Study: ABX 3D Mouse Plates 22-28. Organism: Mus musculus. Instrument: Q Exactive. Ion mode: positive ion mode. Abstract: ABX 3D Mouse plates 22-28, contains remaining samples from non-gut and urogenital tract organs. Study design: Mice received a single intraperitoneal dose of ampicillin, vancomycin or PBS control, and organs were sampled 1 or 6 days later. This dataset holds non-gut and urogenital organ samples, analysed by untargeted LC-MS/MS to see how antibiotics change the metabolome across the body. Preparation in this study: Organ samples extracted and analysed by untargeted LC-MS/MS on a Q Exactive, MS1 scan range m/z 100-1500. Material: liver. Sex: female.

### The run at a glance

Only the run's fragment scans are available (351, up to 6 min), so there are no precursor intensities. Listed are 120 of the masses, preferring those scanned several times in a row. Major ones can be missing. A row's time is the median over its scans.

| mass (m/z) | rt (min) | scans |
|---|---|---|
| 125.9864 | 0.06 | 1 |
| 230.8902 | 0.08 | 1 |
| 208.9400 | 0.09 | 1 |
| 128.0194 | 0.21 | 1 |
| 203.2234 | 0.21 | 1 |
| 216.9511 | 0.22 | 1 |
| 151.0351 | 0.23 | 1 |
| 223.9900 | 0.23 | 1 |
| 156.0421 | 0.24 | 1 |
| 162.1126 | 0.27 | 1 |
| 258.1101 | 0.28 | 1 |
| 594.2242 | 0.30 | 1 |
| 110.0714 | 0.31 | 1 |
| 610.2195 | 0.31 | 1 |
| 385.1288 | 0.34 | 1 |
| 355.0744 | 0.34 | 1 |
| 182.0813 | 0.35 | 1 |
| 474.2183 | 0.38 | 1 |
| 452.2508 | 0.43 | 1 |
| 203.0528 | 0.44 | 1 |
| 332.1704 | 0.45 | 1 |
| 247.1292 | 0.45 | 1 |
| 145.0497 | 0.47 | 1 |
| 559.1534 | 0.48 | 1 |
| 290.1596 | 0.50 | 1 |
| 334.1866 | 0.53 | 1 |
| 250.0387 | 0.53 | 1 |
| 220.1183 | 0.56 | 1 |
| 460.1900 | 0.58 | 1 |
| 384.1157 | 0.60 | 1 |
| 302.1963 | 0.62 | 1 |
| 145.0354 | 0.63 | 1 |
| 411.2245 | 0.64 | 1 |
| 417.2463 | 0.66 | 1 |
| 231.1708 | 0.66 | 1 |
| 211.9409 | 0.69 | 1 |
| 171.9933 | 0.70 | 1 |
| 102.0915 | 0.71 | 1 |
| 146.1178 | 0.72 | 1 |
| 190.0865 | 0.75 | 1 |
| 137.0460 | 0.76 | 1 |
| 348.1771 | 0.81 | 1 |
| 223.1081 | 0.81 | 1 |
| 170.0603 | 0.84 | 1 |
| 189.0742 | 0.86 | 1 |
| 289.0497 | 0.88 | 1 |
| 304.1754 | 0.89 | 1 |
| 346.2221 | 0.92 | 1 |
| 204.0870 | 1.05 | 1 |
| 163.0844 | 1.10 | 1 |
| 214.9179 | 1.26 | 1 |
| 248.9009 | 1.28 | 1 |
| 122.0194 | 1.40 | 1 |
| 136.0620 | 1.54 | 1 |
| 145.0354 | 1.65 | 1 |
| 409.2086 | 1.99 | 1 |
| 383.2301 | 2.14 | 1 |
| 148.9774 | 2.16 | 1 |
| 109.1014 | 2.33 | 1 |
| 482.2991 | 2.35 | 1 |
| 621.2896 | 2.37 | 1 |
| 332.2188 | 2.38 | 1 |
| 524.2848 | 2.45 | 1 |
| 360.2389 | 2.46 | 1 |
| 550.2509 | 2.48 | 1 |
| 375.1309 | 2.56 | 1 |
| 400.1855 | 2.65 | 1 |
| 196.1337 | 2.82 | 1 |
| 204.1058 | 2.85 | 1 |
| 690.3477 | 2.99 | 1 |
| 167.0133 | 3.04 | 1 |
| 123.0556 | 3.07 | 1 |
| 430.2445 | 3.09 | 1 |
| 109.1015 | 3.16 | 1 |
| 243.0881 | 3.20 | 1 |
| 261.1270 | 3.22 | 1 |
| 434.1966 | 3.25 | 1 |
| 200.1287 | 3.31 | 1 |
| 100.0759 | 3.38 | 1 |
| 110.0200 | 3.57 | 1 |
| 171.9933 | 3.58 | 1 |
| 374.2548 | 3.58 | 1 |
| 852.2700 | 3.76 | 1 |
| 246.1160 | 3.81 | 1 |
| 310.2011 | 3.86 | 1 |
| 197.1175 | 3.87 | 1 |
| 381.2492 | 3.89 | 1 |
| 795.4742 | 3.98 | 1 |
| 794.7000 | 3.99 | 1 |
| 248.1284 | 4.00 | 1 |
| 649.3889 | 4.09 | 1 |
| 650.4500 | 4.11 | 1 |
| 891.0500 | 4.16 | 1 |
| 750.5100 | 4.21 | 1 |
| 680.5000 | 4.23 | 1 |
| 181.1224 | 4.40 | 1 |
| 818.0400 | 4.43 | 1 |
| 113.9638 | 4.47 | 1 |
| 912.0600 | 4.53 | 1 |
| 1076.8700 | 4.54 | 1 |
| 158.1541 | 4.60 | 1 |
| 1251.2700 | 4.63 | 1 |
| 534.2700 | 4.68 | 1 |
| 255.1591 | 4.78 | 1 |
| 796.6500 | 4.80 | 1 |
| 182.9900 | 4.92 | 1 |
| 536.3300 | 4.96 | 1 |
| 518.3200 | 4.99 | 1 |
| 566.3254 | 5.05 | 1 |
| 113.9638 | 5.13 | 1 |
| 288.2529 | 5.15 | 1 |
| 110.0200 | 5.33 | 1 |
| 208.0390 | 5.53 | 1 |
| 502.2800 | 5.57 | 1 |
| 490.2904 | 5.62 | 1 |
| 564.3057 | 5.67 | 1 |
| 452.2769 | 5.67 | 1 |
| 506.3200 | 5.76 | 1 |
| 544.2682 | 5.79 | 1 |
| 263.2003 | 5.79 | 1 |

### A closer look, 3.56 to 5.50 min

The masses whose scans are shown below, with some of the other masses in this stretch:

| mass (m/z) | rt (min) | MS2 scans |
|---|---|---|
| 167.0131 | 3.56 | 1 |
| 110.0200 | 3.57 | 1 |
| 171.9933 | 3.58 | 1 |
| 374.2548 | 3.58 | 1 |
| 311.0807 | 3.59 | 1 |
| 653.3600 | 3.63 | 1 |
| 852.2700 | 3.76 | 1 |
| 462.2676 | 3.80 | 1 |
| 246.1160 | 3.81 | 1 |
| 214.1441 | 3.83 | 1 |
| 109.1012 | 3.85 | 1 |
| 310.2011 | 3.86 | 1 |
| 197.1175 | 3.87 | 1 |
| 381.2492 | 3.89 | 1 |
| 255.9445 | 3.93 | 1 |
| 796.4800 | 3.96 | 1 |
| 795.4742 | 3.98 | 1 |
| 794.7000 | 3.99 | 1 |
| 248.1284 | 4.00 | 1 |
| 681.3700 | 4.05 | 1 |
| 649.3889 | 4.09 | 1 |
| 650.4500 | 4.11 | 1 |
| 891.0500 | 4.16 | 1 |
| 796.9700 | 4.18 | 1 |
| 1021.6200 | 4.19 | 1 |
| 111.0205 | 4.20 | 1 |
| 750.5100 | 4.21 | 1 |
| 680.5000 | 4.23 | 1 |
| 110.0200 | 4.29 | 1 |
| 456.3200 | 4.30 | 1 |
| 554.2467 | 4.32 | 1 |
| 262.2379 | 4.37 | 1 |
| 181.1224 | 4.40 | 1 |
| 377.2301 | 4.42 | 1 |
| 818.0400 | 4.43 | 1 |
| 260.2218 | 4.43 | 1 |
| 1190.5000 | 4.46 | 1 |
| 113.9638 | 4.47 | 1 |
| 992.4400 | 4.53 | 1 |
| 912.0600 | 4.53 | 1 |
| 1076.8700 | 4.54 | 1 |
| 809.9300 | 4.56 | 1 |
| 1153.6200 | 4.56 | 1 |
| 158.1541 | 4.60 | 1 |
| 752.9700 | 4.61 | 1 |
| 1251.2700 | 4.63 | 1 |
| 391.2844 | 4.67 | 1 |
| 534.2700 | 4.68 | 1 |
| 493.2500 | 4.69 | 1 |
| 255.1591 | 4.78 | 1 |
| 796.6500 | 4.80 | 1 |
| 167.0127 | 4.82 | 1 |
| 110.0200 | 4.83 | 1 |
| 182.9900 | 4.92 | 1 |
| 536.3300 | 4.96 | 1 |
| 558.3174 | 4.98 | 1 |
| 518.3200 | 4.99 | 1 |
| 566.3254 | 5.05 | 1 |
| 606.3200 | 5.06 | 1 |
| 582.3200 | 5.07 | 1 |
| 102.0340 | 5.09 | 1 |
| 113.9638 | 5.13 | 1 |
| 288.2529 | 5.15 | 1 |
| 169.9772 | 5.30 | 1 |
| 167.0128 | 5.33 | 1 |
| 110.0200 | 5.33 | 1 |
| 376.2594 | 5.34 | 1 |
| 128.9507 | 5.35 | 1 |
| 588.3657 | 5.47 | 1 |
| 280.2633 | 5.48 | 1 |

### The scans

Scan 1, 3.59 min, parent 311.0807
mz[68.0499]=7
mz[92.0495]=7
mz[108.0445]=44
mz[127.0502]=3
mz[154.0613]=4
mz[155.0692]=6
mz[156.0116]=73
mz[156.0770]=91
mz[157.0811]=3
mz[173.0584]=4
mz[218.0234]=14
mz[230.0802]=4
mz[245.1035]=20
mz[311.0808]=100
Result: C12H14N4O4S, seen as [M+H]+. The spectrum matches Sulfadimethoxine, c1c(NS(=O)(=O)c2ccc(N)cc2)nc(OC)nc1OC (MSI level 2). Alternative with the same formula: Sulfadoxine (COc1ncnc(NS(=O)(=O)c2ccc(N)cc2)c1OC). Compound class: Benzenoids / Benzene and substituted derivatives.
Peaks:
- m/z 92.0495 C6H6N+
- m/z 108.0445 C6H6NO+
- m/z 127.0502 C5H7N2O2+
- m/z 154.0613 C6H8N3O2+
- m/z 156.0116 C6H6NO2S+
- m/z 156.0770 C6H10N3O2+
- m/z 218.0234 C6H8N3O4S+ (C6H7N lost)
- m/z 245.1035 C12H13N4O2+ (H2O2S lost)
- m/z 311.0808 C12H15N4O4S+ precursor

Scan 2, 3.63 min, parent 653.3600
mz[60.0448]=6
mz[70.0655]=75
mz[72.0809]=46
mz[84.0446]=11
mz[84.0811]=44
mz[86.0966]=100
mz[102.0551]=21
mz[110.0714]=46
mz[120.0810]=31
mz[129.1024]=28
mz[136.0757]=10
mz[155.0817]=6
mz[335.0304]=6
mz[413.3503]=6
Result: Small ions: 155.0817 C7H11N2O2+, 136.0757 C8H10NO+, 129.1024 C6H13N2O+, 120.0810 C8H10N+, 110.0714 C5H8N3+, 102.0551 C4H8NO2+, 86.0966 C5H12N+, 84.0811 C5H10N+, 84.0446 C4H6NO+, 72.0809 C4H10N+, 70.0655 C4H8N+, 60.0448 C2H6NO+. Often a marker: 120.0810 (phenylalanine immonium), 110.0714 (histidine immonium), 86.0966 (leucine or isoleucine immonium); isomers are possible.

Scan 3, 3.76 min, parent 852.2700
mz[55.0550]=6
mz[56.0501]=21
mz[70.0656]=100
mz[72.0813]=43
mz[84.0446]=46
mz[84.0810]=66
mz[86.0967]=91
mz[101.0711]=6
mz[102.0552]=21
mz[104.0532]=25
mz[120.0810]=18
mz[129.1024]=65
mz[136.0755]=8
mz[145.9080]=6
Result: Small ions: 136.0755 C8H10NO+, 129.1024 C6H13N2O+, 120.0810 C8H10N+, 102.0552 C4H8NO2+, 101.0711 C4H9N2O+, 86.0967 C5H12N+, 84.0810 C5H10N+, 84.0446 C4H6NO+, 72.0813 C4H10N+, 70.0656 C4H8N+, 56.0501 C3H6N+. Often a marker: 120.0810 (phenylalanine immonium), 86.0967 (leucine or isoleucine immonium), 84.0810 (lysine or pipecolate immonium); isomers are possible.

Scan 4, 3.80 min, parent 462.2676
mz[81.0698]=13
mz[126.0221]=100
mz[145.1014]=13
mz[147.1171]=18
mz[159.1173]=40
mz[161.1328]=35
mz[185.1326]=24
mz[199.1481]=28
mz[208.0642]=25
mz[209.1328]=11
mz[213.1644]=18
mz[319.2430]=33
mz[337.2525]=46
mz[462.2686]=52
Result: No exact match. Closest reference: taurohyocholic acid, CC(CCC(=O)NCCS(=O)(=O)O)C1CCC2C3C(O)C(O)C4CC(O)CCC4(C)C3CCC12C ([M+H-2H2O]+ 480.2778), shifted by -18.0106 (-H2O). Ion formula C26H40NO4S+. The link is tentative.
Peaks:
- m/z 81.0698 C6H9+
- m/z 126.0221 C2H8NO3S+
- m/z 145.1014 C11H13+
- m/z 147.1171 C11H15+
- m/z 159.1173 C12H15+
- m/z 161.1328 C12H17+
- m/z 185.1326 C14H17+
- m/z 199.1481 C15H19+
- m/z 208.0642 C7H14NO4S+
- m/z 209.1328 C16H17+
- m/z 213.1644 C16H21+
- m/z 319.2430 C24H31+
- m/z 337.2525 C24H33O+
- m/z 462.2686 C26H40NO4S+ precursor

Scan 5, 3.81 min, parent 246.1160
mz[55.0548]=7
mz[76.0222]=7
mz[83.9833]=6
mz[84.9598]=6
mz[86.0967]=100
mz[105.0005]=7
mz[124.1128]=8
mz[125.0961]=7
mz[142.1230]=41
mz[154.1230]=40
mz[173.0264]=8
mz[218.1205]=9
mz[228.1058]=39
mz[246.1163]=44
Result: The ion is C11H20NO3S+. Likely class: Carboxylic acids and derivatives.
Candidates for C11H21NO4S [M+H-H2O]+, with the chance of each:
- O=C(O)CCCCCCCNC(CS)C(=O)O (in silico) 0.05
- CCCCCC(O)CC(=O)NC(CS)C(=O)O (in silico) 0.03
- something else 0.92
Peaks:
- m/z 55.0548 C4H7+
- m/z 76.0222 C2H6NS+
- m/z 86.0967 C5H12N+
- m/z 105.0005 C3H5O2S+
- m/z 124.1128 C8H14N+
- m/z 125.0961 C8H13O+
- m/z 142.1230 C8H16NO+
- m/z 154.1230 C9H16NO+ (C2H4O2S lost)
- m/z 173.0264 C7H9O3S+ (C4H11N lost)
- m/z 218.1205 C10H20NO2S+ (CO lost)
- m/z 228.1058 C11H18NO2S+ (H2O lost)
- m/z 246.1163 C11H20NO3S+ precursor

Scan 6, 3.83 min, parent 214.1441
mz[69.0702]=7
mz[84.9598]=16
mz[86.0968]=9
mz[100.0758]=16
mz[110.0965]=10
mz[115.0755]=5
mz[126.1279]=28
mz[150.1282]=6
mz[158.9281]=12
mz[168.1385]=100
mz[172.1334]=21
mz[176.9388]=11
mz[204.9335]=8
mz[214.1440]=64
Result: Ion C11H20NO3+, likely [M+H]+ of C11H19NO3; structure open. Likely class: Carboxylic acids and derivatives.
Candidates for C11H19NO3 [M+H]+, with the chance of each:
- 4-methyl-2-[[(Z)-4-oxopent-2-en-2-yl]amino]pentanoic acid, CC(=O)C=C(C)NC(CC(C)C)C(=O)O 0.30
- CCC(C)C(NC(C)=CC(C)=O)C(=O)O (in silico) 0.03
- something else 0.67
Peaks:
- m/z 69.0702 C5H9+
- m/z 86.0968 C5H12N+
- m/z 100.0758 C5H10NO+
- m/z 110.0965 C7H12N+
- m/z 115.0755 C6H11O2+ (C5H9NO lost)
- m/z 126.1279 C8H16N+ (C3H4O3 lost)
- m/z 150.1282 C10H16N+ (CH2O2 + H2O lost)
- m/z 168.1385 C10H18NO+ (CH2O2 lost)
- m/z 172.1334 C9H18NO2+ (C2H2O lost)
- m/z 214.1440 C11H20NO3+ precursor

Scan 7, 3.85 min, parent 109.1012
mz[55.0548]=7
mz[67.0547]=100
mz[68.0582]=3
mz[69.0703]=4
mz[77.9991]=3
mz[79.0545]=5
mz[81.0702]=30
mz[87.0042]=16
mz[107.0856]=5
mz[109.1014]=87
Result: The ion is C8H13+.
Peaks:
- m/z 55.0548 C4H7+ (C4H6 lost)
- m/z 67.0547 C5H7+ (C3H6 lost)
- m/z 79.0545 C6H7+ (C2H6 lost)
- m/z 81.0702 C6H9+ (C2H4 lost)
- m/z 109.1014 C8H13+ precursor

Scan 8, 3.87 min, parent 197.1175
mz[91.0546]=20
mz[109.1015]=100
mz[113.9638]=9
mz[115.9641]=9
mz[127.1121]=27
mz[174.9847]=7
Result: The ion is C11H17O3+.
Peaks:
- m/z 91.0546 C7H7+
- m/z 109.1015 C8H13+ (C3H4O3 lost)
- m/z 127.1121 C8H15O+ (C3H2O2 lost)

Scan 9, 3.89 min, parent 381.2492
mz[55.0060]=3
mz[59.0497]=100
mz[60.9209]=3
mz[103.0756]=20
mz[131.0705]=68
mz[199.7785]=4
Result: Ion C18H37O8+, likely [M+H]+ of C18H36O8; structure open.
Candidates for C18H36O8 [M+H]+, with the chance of each:
- CC(O)COC(C)COC(C)COC(C)COC(C)COC(C)C(=O)O (in silico) 0.18
- CC(O)COC(C)COC(C)COC(C)C(=O)OC(C)COC(C)CO 0.05
- CC(O)COC(C)COC(C)COC(C)COC(C)COCCC(=O)O 0.03
- something else 0.74
Peaks:
- m/z 59.0497 C3H7O+
- m/z 103.0756 C5H11O2+
- m/z 131.0705 C6H11O3+

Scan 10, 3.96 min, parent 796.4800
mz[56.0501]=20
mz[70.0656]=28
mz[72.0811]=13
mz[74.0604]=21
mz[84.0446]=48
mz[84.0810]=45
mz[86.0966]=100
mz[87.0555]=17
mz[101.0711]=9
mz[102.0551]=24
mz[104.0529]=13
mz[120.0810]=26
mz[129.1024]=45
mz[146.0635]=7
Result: Small ions: 129.1024 C6H13N2O+, 120.0810 C8H10N+, 102.0551 C4H8NO2+, 101.0711 C4H9N2O+, 87.0555 C3H7N2O+, 86.0966 C5H12N+, 84.0810 C5H10N+, 84.0446 C4H6NO+, 74.0604 C3H8NO+, 72.0811 C4H10N+, 70.0656 C4H8N+, 56.0501 C3H6N+. Often a marker: 120.0810 (phenylalanine immonium), 86.0966 (leucine or isoleucine immonium), 84.0810 (lysine or pipecolate immonium); isomers are possible.

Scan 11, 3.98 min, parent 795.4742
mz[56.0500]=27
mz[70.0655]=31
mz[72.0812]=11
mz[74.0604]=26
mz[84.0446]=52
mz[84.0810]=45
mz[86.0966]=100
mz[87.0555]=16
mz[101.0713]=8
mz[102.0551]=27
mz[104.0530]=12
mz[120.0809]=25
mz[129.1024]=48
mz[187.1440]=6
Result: Small ions: 129.1024 C6H13N2O+, 120.0809 C8H10N+, 102.0551 C4H8NO2+, 101.0713 C4H9N2O+, 87.0555 C3H7N2O+, 86.0966 C5H12N+, 84.0810 C5H10N+, 84.0446 C4H6NO+, 74.0604 C3H8NO+, 72.0812 C4H10N+, 70.0655 C4H8N+, 56.0500 C3H6N+. Often a marker: 120.0809 (phenylalanine immonium), 86.0966 (leucine or isoleucine immonium), 84.0810 (lysine or pipecolate immonium); isomers are possible.

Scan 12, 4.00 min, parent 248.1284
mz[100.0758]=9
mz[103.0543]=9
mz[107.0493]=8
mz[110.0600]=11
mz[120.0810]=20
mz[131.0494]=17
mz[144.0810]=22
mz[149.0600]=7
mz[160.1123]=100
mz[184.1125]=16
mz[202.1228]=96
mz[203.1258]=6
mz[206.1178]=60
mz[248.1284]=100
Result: Ion C14H18NO3+, likely [M+H]+ of C14H17NO3; structure open. Likely class: Carboxylic acids and derivatives.
Candidates for C14H17NO3 [M+H]+, with the chance of each:
- 2-(4-oxopent-2-en-2-ylamino)-3-phenylpropanoic acid, CC(=O)C=C(C)NC(Cc1ccccc1)C(=O)O 0.44
- something else 0.56
Peaks:
- m/z 100.0758 C5H10NO+
- m/z 103.0543 C8H7+
- m/z 107.0493 C7H7O+
- m/z 110.0600 C6H8NO+
- m/z 120.0810 C8H10N+
- m/z 131.0494 C9H7O+
- m/z 144.0810 C10H10N+
- m/z 149.0600 C9H9O2+ (C5H9NO lost)
- m/z 160.1123 C11H14N+ (C3H4O3 lost)
- m/z 184.1125 C13H14N+ (CH2O2 + H2O lost)
- m/z 202.1228 C13H16NO+ (CH2O2 lost)
- m/z 206.1178 C12H16NO2+ (C2H2O lost)
- m/z 248.1284 C14H18NO3+ precursor

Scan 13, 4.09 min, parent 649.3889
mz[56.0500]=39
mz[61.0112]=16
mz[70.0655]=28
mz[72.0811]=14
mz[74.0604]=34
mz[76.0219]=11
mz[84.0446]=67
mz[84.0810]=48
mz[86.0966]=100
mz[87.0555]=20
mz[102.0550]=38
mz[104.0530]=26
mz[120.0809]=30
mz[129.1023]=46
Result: Small ions: 129.1023 C6H13N2O+, 120.0809 C8H10N+, 102.0550 C4H8NO2+, 87.0555 C3H7N2O+, 86.0966 C5H12N+, 84.0810 C5H10N+, 84.0446 C4H6NO+, 74.0604 C3H8NO+, 72.0811 C4H10N+, 70.0655 C4H8N+, 56.0500 C3H6N+. Often a marker: 120.0809 (phenylalanine immonium), 86.0966 (leucine or isoleucine immonium), 84.0810 (lysine or pipecolate immonium); isomers are possible. Candidate ion formulas, none certain: C35H57N2O7S+ 0.32.

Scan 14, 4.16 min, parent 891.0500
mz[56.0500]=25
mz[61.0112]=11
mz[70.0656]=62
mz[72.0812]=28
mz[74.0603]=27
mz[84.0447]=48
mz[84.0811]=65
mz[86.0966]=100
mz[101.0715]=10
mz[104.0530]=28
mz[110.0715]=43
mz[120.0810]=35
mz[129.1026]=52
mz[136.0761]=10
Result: Small ions: 136.0761 C8H10NO+, 129.1026 C6H13N2O+, 120.0810 C8H10N+, 110.0715 C5H8N3+, 101.0715 C4H9N2O+, 86.0966 C5H12N+, 84.0811 C5H10N+, 84.0447 C4H6NO+, 74.0603 C3H8NO+, 72.0812 C4H10N+, 70.0656 C4H8N+, 56.0500 C3H6N+. Often a marker: 120.0810 (phenylalanine immonium), 110.0715 (histidine immonium), 86.0966 (leucine or isoleucine immonium); isomers are possible.

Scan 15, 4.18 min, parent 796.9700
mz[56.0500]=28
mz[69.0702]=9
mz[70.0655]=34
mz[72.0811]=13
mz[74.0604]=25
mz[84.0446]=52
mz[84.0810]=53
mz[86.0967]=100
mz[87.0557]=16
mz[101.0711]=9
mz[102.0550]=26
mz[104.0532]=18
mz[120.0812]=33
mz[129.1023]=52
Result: Small ions: 129.1023 C6H13N2O+, 120.0812 C8H10N+, 102.0550 C4H8NO2+, 101.0711 C4H9N2O+, 87.0557 C3H7N2O+, 86.0967 C5H12N+, 84.0810 C5H10N+, 84.0446 C4H6NO+, 74.0604 C3H8NO+, 72.0811 C4H10N+, 70.0655 C4H8N+, 69.0702 C5H9+, 56.0500 C3H6N+. Often a marker: 120.0812 (phenylalanine immonium), 86.0967 (leucine or isoleucine immonium), 84.0810 (lysine or pipecolate immonium); isomers are possible.

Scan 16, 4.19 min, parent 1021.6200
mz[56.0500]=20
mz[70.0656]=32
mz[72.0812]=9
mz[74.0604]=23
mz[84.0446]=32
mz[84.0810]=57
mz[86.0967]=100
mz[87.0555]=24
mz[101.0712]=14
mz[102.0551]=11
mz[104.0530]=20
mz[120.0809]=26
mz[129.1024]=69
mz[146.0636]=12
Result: Small ions: 129.1024 C6H13N2O+, 120.0809 C8H10N+, 102.0551 C4H8NO2+, 101.0712 C4H9N2O+, 87.0555 C3H7N2O+, 86.0967 C5H12N+, 84.0810 C5H10N+, 84.0446 C4H6NO+, 74.0604 C3H8NO+, 72.0812 C4H10N+, 70.0656 C4H8N+, 56.0500 C3H6N+. Often a marker: 120.0809 (phenylalanine immonium), 86.0967 (leucine or isoleucine immonium), 84.0810 (lysine or pipecolate immonium); isomers are possible.

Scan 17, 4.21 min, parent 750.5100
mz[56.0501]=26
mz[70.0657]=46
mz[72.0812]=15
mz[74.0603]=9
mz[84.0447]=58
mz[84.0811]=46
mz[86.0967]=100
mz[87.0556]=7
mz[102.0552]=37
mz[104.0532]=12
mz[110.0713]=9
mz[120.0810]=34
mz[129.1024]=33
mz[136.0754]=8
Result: Small ions: 129.1024 C6H13N2O+, 120.0810 C8H10N+, 110.0713 C5H8N3+, 102.0552 C4H8NO2+, 87.0556 C3H7N2O+, 86.0967 C5H12N+, 84.0811 C5H10N+, 84.0447 C4H6NO+, 74.0603 C3H8NO+, 72.0812 C4H10N+, 70.0657 C4H8N+, 56.0501 C3H6N+. Often a marker: 120.0810 (phenylalanine immonium), 86.0967 (leucine or isoleucine immonium), 84.0811 (lysine or pipecolate immonium); isomers are possible. Candidate ion formulas, none certain: C37H72N3O12+ 0.08.

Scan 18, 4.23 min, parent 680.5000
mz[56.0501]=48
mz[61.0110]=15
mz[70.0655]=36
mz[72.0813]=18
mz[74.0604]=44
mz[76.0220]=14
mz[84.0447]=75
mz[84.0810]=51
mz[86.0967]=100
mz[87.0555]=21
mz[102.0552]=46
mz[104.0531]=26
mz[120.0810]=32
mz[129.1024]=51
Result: Small ions: 129.1024 C6H13N2O+, 120.0810 C8H10N+, 102.0552 C4H8NO2+, 87.0555 C3H7N2O+, 86.0967 C5H12N+, 84.0810 C5H10N+, 84.0447 C4H6NO+, 74.0604 C3H8NO+, 72.0813 C4H10N+, 70.0655 C4H8N+, 56.0501 C3H6N+. Often a marker: 120.0810 (phenylalanine immonium), 86.0967 (leucine or isoleucine immonium), 84.0810 (lysine or pipecolate immonium); isomers are possible. Candidate ion formulas, none certain: C41H66N3O5+ 0.13.

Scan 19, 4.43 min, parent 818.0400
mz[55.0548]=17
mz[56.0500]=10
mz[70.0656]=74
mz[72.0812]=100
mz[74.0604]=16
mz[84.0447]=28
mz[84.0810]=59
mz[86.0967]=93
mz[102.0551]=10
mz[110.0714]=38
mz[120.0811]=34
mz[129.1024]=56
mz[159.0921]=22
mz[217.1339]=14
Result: Small ions: 159.0921 C10H11N2+, 129.1024 C6H13N2O+, 120.0811 C8H10N+, 110.0714 C5H8N3+, 102.0551 C4H8NO2+, 86.0967 C5H12N+, 84.0810 C5H10N+, 84.0447 C4H6NO+, 74.0604 C3H8NO+, 72.0812 C4H10N+, 70.0656 C4H8N+, 56.0500 C3H6N+, 55.0548 C4H7+. Often a marker: 159.0921 (tryptophan immonium), 120.0811 (phenylalanine immonium), 110.0714 (histidine immonium); isomers are possible.

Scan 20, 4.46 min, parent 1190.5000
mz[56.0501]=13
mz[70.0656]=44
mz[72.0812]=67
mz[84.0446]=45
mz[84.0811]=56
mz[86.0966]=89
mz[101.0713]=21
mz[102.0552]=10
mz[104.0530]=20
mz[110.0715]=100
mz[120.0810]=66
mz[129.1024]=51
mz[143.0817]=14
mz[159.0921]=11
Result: Small ions: 159.0921 C10H11N2+, 143.0817 C6H11N2O2+, 129.1024 C6H13N2O+, 120.0810 C8H10N+, 110.0715 C5H8N3+, 102.0552 C4H8NO2+, 101.0713 C4H9N2O+, 86.0966 C5H12N+, 84.0811 C5H10N+, 84.0446 C4H6NO+, 72.0812 C4H10N+, 70.0656 C4H8N+, 56.0501 C3H6N+. Often a marker: 120.0810 (phenylalanine immonium), 110.0715 (histidine immonium), 86.0966 (leucine or isoleucine immonium); isomers are possible.

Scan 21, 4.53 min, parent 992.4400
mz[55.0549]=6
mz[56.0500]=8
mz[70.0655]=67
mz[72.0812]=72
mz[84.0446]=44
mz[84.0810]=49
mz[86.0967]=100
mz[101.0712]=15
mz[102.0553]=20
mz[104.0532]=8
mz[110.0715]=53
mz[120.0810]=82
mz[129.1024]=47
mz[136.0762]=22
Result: Small ions: 136.0762 C8H10NO+, 129.1024 C6H13N2O+, 120.0810 C8H10N+, 110.0715 C5H8N3+, 102.0553 C4H8NO2+, 101.0712 C4H9N2O+, 86.0967 C5H12N+, 84.0810 C5H10N+, 84.0446 C4H6NO+, 72.0812 C4H10N+, 70.0655 C4H8N+, 56.0500 C3H6N+, 55.0549 C4H7+. Often a marker: 136.0762 (tyrosine immonium), 120.0810 (phenylalanine immonium), 110.0715 (histidine immonium); isomers are possible.

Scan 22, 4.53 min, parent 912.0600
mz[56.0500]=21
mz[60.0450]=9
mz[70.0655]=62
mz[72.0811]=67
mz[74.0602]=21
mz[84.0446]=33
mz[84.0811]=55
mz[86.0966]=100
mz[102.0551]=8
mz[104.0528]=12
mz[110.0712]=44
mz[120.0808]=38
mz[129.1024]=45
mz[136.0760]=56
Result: Small ions: 136.0760 C8H10NO+, 129.1024 C6H13N2O+, 120.0808 C8H10N+, 110.0712 C5H8N3+, 102.0551 C4H8NO2+, 86.0966 C5H12N+, 84.0811 C5H10N+, 84.0446 C4H6NO+, 74.0602 C3H8NO+, 72.0811 C4H10N+, 70.0655 C4H8N+, 60.0450 C2H6NO+, 56.0500 C3H6N+. Often a marker: 136.0760 (tyrosine immonium), 120.0808 (phenylalanine immonium), 110.0712 (histidine immonium); isomers are possible.

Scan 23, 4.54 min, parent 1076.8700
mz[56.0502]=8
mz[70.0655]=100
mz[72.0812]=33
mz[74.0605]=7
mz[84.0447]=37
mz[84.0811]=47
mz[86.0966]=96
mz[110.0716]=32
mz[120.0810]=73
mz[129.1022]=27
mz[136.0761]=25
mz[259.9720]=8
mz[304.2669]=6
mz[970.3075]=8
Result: Small ions: 136.0761 C8H10NO+, 129.1022 C6H13N2O+, 120.0810 C8H10N+, 110.0716 C5H8N3+, 86.0966 C5H12N+, 84.0811 C5H10N+, 84.0447 C4H6NO+, 74.0605 C3H8NO+, 72.0812 C4H10N+, 70.0655 C4H8N+. Often a marker: 136.0761 (tyrosine immonium), 120.0810 (phenylalanine immonium), 110.0716 (histidine immonium); isomers are possible.

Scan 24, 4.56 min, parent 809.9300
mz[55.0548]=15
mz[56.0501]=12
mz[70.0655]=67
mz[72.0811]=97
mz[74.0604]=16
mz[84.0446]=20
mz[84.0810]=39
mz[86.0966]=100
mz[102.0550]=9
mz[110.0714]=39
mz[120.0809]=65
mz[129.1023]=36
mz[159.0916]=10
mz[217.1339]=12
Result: Small ions: 159.0916 C10H11N2+, 129.1023 C6H13N2O+, 120.0809 C8H10N+, 110.0714 C5H8N3+, 102.0550 C4H8NO2+, 86.0966 C5H12N+, 84.0810 C5H10N+, 84.0446 C4H6NO+, 74.0604 C3H8NO+, 72.0811 C4H10N+, 70.0655 C4H8N+, 56.0501 C3H6N+, 55.0548 C4H7+. Often a marker: 120.0809 (phenylalanine immonium), 110.0714 (histidine immonium), 86.0966 (leucine or isoleucine immonium); isomers are possible.

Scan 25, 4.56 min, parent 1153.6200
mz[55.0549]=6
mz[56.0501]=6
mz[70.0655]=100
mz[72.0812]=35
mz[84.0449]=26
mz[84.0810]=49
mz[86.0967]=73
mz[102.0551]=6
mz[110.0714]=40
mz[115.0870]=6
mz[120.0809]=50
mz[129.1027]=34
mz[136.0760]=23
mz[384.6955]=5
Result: Small ions: 136.0760 C8H10NO+, 129.1027 C6H13N2O+, 120.0809 C8H10N+, 115.0870 C5H11N2O+, 110.0714 C5H8N3+, 102.0551 C4H8NO2+, 86.0967 C5H12N+, 84.0810 C5H10N+, 84.0449 C4H6NO+, 72.0812 C4H10N+, 70.0655 C4H8N+, 56.0501 C3H6N+, 55.0549 C4H7+. Often a marker: 136.0760 (tyrosine immonium), 120.0809 (phenylalanine immonium), 110.0714 (histidine immonium); isomers are possible.

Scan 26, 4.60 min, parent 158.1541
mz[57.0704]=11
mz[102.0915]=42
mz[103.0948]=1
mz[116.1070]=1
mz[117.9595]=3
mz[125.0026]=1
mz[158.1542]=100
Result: Ion C9H20NO+, likely [M+H]+ of C9H19NO; structure open.
Peaks:
- m/z 57.0704 C4H9+
- m/z 102.0915 C5H12NO+ (C4H8 lost)
- m/z 158.1542 C9H20NO+ precursor

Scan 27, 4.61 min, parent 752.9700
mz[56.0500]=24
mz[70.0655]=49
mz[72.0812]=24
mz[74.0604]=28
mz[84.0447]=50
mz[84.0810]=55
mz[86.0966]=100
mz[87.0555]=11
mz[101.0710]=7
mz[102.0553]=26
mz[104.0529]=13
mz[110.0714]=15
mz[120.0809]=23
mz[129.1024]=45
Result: Small ions: 129.1024 C6H13N2O+, 120.0809 C8H10N+, 110.0714 C5H8N3+, 102.0553 C4H8NO2+, 101.0710 C4H9N2O+, 87.0555 C3H7N2O+, 86.0966 C5H12N+, 84.0810 C5H10N+, 84.0447 C4H6NO+, 74.0604 C3H8NO+, 72.0812 C4H10N+, 70.0655 C4H8N+, 56.0500 C3H6N+. Often a marker: 120.0809 (phenylalanine immonium), 110.0714 (histidine immonium), 86.0966 (leucine or isoleucine immonium); isomers are possible.

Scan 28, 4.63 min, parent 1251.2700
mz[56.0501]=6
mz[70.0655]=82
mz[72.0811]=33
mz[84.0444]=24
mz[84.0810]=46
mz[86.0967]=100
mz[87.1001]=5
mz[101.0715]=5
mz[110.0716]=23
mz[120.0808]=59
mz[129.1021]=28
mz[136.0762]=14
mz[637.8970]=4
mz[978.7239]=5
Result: Small ions: 136.0762 C8H10NO+, 129.1021 C6H13N2O+, 120.0808 C8H10N+, 110.0716 C5H8N3+, 86.0967 C5H12N+, 84.0810 C5H10N+, 84.0444 C4H6NO+, 72.0811 C4H10N+, 70.0655 C4H8N+, 56.0501 C3H6N+. Often a marker: 120.0808 (phenylalanine immonium), 110.0716 (histidine immonium), 86.0967 (leucine or isoleucine immonium); isomers are possible.

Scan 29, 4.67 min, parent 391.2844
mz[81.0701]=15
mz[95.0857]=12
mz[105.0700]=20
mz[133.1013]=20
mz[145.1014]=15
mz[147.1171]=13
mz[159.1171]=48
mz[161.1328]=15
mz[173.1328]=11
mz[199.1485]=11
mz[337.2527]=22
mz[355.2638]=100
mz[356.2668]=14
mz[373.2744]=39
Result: Ion C24H39O4+, likely [M+H]+ of C24H38O4; structure open.
Candidates for C24H38O4 [M+H]+, with the chance of each:
- CC(CCC(=O)O)C1CCC2C3CC(=O)C4CC(O)CCC4(C)C3CCC12C 0.09
- 3beta,7beta-Dihydroxychol-5-en-24-oic Acid, CC(CCC(=O)O)C1CCC2C3C(O)C=C4CC(O)CCC4(C)C3CCC12C 0.05
- something else 0.86
Peaks:
- m/z 81.0701 C6H9+
- m/z 95.0857 C7H11+
- m/z 105.0700 C8H9+
- m/z 133.1013 C10H13+
- m/z 145.1014 C11H13+
- m/z 147.1171 C11H15+
- m/z 159.1171 C12H15+
- m/z 161.1328 C12H17+
- m/z 173.1328 C13H17+
- m/z 199.1485 C15H19+
- m/z 337.2527 C24H33O+ (3 H2O lost)
- m/z 355.2638 C24H35O2+ (2 H2O lost)
- m/z 373.2744 C24H37O3+ (H2O lost)

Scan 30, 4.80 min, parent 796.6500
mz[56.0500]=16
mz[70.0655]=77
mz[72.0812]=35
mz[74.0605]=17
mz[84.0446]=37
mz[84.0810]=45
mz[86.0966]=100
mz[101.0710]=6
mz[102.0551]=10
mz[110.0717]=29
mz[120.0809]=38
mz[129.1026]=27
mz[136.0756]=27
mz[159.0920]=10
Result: Small ions: 159.0920 C10H11N2+, 136.0756 C8H10NO+, 129.1026 C6H13N2O+, 120.0809 C8H10N+, 110.0717 C5H8N3+, 102.0551 C4H8NO2+, 101.0710 C4H9N2O+, 86.0966 C5H12N+, 84.0810 C5H10N+, 84.0446 C4H6NO+, 74.0605 C3H8NO+, 72.0812 C4H10N+, 70.0655 C4H8N+, 56.0500 C3H6N+. Often a marker: 136.0756 (tyrosine immonium), 120.0809 (phenylalanine immonium), 110.0717 (histidine immonium); isomers are possible.

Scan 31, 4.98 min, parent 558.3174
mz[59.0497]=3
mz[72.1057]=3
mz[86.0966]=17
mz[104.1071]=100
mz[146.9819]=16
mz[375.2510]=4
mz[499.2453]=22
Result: Ion C26H50NNaO8P+, likely [M+Na]+ of C26H50NO8P; structure open. Likely class: Glycerophospholipids.
Peaks:
- m/z 86.0966 C5H12N+
- m/z 104.1071 C5H14NO+
- m/z 146.9819 C2H5NaO4P+
- m/z 375.2510 C21H36NaO4+
- m/z 499.2453 C23H41NaO8P+ (C3H9N lost)

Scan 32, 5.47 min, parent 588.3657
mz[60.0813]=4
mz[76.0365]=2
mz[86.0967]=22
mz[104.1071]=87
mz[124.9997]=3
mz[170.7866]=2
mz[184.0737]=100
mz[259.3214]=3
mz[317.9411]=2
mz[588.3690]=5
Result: Lipid PC 22:3 (C30H54NO8P, [M+H]+); chains and positions are not fixed.
Peaks:
- m/z 60.0813 C3H10N+
- m/z 86.0967 C5H12N+
- m/z 104.1071 C5H14NO+
- m/z 184.0737 C5H15NO4P+
- m/z 588.3690 C30H55NO8P+ precursor

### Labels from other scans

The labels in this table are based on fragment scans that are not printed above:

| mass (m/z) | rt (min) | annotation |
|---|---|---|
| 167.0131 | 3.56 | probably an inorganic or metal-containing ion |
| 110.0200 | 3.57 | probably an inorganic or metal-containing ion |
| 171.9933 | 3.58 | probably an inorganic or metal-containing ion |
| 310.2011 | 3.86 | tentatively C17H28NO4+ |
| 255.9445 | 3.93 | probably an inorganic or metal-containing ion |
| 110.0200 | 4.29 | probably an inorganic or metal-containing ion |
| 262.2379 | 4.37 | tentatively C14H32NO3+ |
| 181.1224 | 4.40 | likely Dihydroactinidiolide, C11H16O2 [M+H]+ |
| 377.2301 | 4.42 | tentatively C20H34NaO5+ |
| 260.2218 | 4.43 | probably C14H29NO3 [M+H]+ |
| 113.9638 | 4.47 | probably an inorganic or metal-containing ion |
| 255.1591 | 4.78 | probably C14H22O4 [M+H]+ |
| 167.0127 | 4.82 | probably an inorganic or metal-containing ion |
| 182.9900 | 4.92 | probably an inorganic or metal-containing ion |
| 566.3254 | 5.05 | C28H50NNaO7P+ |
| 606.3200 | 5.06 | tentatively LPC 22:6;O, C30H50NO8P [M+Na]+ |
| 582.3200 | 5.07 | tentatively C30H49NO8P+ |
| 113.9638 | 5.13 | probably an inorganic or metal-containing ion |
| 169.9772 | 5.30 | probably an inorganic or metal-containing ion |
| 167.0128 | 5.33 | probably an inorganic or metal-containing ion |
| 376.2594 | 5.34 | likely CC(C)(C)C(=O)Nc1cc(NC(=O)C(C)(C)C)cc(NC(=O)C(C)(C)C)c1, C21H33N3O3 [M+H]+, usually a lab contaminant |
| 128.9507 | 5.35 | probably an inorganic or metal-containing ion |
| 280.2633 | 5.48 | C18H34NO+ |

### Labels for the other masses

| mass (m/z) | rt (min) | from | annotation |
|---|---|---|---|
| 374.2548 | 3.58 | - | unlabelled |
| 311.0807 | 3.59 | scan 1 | putatively Sulfadimethoxine or an isomer, C12H14N4O4S [M+H]+, often an added standard |
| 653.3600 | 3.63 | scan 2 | unlabelled |
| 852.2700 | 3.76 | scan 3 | unlabelled |
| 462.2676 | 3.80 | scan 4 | C26H40NO4S+ |
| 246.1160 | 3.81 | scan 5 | C11H20NO3S+ |
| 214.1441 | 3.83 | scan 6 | probably C11H19NO3 [M+H]+ |
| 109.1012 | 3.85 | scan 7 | C8H13+ |
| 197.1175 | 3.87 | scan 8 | C11H17O3+ |
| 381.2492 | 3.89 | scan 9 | probably C18H36O8 [M+H]+ |
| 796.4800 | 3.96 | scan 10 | unlabelled |
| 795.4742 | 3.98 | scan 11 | unlabelled |
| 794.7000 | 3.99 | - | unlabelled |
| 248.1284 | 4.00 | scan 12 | probably C14H17NO3 [M+H]+ |
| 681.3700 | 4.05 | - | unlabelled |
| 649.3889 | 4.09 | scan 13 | unlabelled |
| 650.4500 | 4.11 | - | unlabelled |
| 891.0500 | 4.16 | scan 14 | unlabelled |
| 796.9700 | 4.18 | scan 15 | unlabelled |
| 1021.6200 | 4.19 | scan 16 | unlabelled |
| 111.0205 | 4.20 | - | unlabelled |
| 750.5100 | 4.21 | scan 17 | unlabelled |
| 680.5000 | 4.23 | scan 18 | unlabelled |
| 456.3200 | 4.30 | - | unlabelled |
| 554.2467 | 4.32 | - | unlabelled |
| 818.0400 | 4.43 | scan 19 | unlabelled |
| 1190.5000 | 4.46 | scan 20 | unlabelled |
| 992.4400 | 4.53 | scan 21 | unlabelled |
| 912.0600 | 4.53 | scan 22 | unlabelled |
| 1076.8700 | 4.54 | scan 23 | unlabelled |
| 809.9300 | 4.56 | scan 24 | unlabelled |
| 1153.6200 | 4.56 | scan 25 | unlabelled |
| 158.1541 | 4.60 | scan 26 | probably C9H19NO [M+H]+ |
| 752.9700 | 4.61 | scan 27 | unlabelled |
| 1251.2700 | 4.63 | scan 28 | unlabelled |
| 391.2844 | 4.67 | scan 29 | probably C24H38O4 [M+H]+ |
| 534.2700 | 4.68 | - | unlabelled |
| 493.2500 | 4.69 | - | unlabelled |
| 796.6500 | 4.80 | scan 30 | unlabelled |
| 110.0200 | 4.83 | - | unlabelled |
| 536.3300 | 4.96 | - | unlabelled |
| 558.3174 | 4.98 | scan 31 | probably C26H50NO8P [M+Na]+ |
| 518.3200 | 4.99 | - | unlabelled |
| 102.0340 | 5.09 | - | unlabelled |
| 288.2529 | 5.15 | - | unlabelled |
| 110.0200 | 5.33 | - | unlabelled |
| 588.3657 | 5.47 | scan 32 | PC 22:3, C30H54NO8P [M+H]+ |